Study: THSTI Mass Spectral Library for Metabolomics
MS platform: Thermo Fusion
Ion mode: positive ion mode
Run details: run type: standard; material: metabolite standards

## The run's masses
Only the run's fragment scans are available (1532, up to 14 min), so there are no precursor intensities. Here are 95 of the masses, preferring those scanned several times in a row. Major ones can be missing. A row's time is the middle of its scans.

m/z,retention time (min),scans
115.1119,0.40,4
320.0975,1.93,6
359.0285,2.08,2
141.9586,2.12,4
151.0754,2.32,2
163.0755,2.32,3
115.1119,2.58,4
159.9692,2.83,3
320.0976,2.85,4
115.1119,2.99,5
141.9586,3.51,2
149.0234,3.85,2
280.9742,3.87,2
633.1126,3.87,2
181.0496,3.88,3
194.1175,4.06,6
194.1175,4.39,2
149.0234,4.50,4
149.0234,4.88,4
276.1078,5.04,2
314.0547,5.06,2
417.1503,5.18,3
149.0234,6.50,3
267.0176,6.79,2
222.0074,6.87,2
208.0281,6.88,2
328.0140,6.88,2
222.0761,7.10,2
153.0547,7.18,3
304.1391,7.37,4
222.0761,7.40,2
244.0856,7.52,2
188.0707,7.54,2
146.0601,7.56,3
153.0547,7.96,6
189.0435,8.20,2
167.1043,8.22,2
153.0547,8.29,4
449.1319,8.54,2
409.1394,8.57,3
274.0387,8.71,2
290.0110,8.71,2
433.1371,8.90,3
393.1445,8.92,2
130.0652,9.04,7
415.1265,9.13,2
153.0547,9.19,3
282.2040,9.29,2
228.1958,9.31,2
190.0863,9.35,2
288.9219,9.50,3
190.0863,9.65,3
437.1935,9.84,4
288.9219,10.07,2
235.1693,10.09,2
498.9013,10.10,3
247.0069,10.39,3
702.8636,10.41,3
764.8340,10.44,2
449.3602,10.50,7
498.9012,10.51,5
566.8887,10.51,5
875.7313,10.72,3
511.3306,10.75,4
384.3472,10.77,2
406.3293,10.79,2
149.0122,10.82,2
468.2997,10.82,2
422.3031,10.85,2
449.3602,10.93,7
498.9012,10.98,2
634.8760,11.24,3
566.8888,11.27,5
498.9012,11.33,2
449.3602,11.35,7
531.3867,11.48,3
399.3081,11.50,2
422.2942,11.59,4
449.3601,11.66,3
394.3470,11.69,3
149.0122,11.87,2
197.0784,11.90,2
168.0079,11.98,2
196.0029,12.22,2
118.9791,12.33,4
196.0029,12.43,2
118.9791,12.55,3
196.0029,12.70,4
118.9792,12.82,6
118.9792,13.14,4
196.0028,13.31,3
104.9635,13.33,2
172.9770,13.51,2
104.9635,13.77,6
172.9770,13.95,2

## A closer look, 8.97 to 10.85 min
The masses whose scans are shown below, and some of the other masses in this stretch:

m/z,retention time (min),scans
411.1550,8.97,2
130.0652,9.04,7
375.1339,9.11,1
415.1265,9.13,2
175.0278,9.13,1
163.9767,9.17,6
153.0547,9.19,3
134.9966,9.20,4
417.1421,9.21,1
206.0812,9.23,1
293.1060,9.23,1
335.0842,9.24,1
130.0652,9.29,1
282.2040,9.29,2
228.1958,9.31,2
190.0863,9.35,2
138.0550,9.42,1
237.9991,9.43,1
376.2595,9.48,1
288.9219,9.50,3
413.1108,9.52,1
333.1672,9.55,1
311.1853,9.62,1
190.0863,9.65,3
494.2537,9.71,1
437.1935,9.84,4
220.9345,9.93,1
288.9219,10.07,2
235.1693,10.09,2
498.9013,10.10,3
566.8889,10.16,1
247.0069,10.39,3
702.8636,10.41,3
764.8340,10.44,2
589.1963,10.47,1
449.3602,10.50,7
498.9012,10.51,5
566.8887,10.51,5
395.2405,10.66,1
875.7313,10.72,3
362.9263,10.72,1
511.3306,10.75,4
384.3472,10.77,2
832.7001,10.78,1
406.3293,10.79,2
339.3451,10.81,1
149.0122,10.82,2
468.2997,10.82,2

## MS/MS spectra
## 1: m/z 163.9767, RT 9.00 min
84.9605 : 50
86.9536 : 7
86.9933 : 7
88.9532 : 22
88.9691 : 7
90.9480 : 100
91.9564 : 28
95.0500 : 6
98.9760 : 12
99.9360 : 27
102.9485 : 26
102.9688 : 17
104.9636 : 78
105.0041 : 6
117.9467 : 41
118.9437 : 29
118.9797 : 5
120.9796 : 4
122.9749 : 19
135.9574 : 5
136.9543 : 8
Likely inorganic or metal-containing ion. (p = 0.80)

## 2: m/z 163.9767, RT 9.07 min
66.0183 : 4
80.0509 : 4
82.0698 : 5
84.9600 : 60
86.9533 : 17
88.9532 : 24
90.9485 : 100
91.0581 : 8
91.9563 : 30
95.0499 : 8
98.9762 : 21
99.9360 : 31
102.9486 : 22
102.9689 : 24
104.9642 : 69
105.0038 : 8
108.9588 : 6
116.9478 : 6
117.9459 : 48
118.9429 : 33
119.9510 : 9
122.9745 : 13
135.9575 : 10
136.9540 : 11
Likely inorganic or metal-containing ion. (p = 0.80)

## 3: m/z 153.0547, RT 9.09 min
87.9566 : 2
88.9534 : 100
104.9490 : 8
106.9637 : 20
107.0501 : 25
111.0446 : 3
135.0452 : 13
Composition C8H9O3+; not identified further. Much of the strong signal is not assigned to this ion.

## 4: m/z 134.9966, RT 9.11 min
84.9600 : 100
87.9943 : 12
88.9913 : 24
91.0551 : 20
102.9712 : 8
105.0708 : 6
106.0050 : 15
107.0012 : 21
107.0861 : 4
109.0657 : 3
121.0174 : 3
Likely calcium adduct ion: CaC2H7O4+. (p = 0.92)

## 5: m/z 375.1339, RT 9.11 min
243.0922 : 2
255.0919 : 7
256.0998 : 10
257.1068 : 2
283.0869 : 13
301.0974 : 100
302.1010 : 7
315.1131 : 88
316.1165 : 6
Tentative composition C22H19N2O4+. (p = 0.52).
Peaks: 255.0919 C18H11N2+; 283.0869 C19H11N2O+ (loss of C3H8O3); 301.0974 C19H13N2O2+ (loss of C3H6O2); 315.1131 C20H15N2O2+ (loss of C2H4O2)

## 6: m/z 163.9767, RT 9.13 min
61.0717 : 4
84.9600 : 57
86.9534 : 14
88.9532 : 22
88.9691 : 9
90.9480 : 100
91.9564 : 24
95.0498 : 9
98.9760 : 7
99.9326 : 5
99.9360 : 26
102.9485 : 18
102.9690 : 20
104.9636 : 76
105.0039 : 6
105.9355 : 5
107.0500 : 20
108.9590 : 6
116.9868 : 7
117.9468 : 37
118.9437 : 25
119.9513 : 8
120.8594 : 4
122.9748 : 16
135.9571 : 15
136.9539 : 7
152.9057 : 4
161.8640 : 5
Likely inorganic or metal-containing ion. (p = 0.80)

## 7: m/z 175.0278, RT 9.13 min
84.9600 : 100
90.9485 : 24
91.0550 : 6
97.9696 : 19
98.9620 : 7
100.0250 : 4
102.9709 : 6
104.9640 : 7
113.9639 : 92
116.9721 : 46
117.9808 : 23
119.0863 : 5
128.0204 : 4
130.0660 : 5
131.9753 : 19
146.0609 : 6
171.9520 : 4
Likely inorganic or metal-containing ion. (p = 0.80)

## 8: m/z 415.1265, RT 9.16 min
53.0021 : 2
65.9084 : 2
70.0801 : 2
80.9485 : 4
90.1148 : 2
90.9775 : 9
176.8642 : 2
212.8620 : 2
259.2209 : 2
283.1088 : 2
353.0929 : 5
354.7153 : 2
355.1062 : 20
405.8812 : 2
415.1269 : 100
Tentative composition C22H20N2NaO5+.

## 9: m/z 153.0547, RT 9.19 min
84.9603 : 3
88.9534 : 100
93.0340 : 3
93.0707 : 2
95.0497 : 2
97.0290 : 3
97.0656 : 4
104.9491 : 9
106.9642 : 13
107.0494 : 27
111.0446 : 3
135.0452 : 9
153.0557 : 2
Composition C8H9O3+; not identified further. Much of the strong signal is not assigned to this ion.

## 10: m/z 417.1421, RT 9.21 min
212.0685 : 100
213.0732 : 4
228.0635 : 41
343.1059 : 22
No confident match or formula.

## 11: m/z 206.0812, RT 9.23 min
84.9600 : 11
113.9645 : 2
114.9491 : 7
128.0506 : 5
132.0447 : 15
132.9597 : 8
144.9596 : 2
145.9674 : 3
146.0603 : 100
Likely formula C11H11NO3 ([M+H]+, ion C11H12NO3+). The call may need more than this one scan. (p = 0.70).
Candidates for C11H11NO3 [M+H]+, with the chance of each: Methyl oxindole-3-acetate, COC(=O)CC1C(=O)Nc2ccccc21: 48%; 2-(4-oxo-2,3-dihydro-1H-quinolin-2-yl)acetic acid, O=C(O)CC1CC(=O)c2ccccc2N1: 3%; not listed: 49%
Peaks: 128.0506 C9H6N+ (loss of C2H6O3); 132.0447 C8H6NO+ (loss of C3H6O2); 146.0603 C9H8NO+ (loss of C2H4O2)

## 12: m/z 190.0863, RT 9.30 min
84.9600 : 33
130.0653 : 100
Likely formula C11H11NO2 ([M+H]+, ion C11H12NO2+). (p = 0.99).
Candidates for C11H11NO2 [M+H]+, with the chance of each: Indole-3-propionic acid, O=C(O)CCc1c[nH]c2ccccc12: 34%; not listed: 66%
Peaks: 130.0653 C9H8N+ (loss of C2H4O2)

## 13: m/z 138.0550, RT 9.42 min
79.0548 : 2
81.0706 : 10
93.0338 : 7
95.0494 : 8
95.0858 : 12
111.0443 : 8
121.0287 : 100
Composition C7H8NO2+; not identified further. (p = 1.00).
Peaks: 93.0338 C6H5O+ (loss of CH3NO); 95.0494 C6H7O+ (loss of HNCO); 111.0443 C6H7O2+ (loss of HCN); 121.0287 C7H5O2+ (loss of NH3)

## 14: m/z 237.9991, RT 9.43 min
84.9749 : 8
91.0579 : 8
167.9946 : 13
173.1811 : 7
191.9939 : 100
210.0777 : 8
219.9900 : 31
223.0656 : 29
Likely formula C10H7NO2S2 ([M+H]+, ion C10H8NO2S2+). (p = 0.93).
Candidates for C10H7NO2S2 [M+H]+, with the chance of each: 3-(2-sulfanylidene-1,3-benzothiazol-3-yl)prop-2-enoic acid, O=C(O)C=Cn1c(=S)sc2ccccc21: 14%; not listed: 86%
Peaks: 84.9749 C3HOS+; 167.9946 C7H6NS2+ (loss of C3H2O2); 191.9939 C9H6NS2+ (loss of CH2O2); 219.9900 C10H6NOS2+ (loss of H2O)

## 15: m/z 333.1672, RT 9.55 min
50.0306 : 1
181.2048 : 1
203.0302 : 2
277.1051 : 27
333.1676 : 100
Composition C17H26NaO5+; not identified further. (p = 0.94).
Peaks: 277.1051 C13H18NaO5+ (loss of C4H8); 333.1676 C17H26NaO5+ precursor

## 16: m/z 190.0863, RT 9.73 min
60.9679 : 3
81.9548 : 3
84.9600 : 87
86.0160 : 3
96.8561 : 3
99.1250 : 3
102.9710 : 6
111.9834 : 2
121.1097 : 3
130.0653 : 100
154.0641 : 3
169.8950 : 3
Likely formula C11H11NO2 ([M+H]+, ion C11H12NO2+). (p = 0.95).
Candidates for C11H11NO2 [M+H]+, with the chance of each: Indole-3-propionic acid, O=C(O)CCc1c[nH]c2ccccc12: 21%; not listed: 79%
Peaks: 130.0653 C9H8N+ (loss of C2H4O2)

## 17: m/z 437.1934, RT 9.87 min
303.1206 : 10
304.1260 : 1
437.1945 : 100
Likely formula C24H30O6 ([M+Na]+, ion C24H30NaO6+). (p = 0.98).
Candidates for C24H30O6 [M+Na]+, with the chance of each: Dimethyldibenzylidene sorbitol, Cc1ccc(C2OC3COC(c4ccc(C)c(C)c4)OC3C(C(O)CO)O2)cc1C: 23%; CCc1ccc(C2OC3COC(c4ccc(CC)cc4)OC3C(C(O)CO)O2)cc1: 5%; Cc1ccc(C2OC3COC(c4ccc(C)cc4C)OC3C(C(O)CO)O2)c(C)c1: 5%; Cc1ccc(C2OCC(C3OC(c4ccc(C)c(C)c4)OC3C(O)CO)O2)cc1C: 4%; not listed: 63%
Peaks: 303.1206 C15H20NaO5+; 437.1945 C24H30NaO6+ precursor

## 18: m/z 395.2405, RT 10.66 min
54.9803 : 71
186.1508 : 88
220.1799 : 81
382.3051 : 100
Tentative composition C20H36NaO6+.

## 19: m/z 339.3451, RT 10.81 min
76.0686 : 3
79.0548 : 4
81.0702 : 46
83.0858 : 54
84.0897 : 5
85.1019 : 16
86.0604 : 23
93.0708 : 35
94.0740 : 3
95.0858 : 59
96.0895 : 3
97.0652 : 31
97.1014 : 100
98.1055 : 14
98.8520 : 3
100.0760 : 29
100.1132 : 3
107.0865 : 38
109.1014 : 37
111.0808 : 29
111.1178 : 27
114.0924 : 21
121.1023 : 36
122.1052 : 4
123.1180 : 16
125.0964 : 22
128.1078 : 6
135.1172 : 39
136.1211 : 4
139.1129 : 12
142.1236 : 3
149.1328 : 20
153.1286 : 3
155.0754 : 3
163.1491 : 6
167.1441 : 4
A weak lead: FA 22:1 amide, C22H43NO, [M+H]+. What was isolated is the M+1 isotope of that ion. (p = 0.91)

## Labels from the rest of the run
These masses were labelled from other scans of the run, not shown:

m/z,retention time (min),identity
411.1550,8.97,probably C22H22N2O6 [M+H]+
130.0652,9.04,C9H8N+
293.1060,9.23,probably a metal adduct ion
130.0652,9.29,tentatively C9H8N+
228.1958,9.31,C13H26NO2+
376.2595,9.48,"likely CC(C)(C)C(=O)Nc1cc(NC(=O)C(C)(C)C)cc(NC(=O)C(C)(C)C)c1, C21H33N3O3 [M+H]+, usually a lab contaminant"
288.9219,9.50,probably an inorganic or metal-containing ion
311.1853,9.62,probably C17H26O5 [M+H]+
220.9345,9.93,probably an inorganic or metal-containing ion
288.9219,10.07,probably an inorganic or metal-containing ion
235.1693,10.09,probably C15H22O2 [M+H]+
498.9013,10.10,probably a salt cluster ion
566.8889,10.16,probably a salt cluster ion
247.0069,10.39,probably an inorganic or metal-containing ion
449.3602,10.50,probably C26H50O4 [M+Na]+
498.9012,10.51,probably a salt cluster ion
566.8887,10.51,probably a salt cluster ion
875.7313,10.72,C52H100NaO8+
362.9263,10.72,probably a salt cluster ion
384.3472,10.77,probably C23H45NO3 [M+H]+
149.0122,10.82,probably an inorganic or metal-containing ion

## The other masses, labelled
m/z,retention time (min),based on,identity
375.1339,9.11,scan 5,tentatively C22H19N2O4+
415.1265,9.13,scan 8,tentatively C22H20N2NaO5+
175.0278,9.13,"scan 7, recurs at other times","probably an inorganic or metal-containing ion (perhaps background, or a peak's tail)"
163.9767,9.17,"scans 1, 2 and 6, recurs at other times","probably an inorganic or metal-containing ion (perhaps background, or a peak's tail)"
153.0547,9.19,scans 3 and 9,probably C8H9O3+ (the spectrum may be mixed)
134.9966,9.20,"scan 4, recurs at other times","probably a calcium adduct ion (perhaps background, or a peak's tail)"
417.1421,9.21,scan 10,unknown
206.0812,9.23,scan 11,probably C11H11NO3 [M+H]+
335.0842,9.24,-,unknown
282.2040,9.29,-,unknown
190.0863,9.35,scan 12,probably C11H11NO2 [M+H]+
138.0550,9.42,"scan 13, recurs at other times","C7H8NO2+ (perhaps background, or a peak's tail)"
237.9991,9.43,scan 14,probably C10H7NO2S2 [M+H]+
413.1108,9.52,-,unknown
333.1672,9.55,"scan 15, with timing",probably [M+Na]+ of the molecule that gives 311.1853 (C17H26O5)
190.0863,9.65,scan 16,probably C11H11NO2 [M+H]+
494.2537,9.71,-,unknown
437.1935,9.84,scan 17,probably C24H30O6 [M+Na]+
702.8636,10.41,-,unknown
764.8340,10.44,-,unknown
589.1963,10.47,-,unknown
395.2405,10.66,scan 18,tentatively C20H36NaO6+
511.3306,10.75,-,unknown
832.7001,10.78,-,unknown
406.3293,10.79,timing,probably [M+Na]+ of the molecule that gives 384.3472 (C23H45NO3)
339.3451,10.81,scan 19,perhaps an isotope peak of C22H44NO+
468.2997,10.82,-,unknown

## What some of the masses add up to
- At 9.62 min, 2 masses probably come from one molecule, C17H26O5: 311.1853 [M+H]+ and 333.1672 [M+Na]+.
- At 10.77 min, 2 masses probably come from one molecule, C23H45NO3: 384.3472 [M+H]+ and 406.3293 [M+Na]+.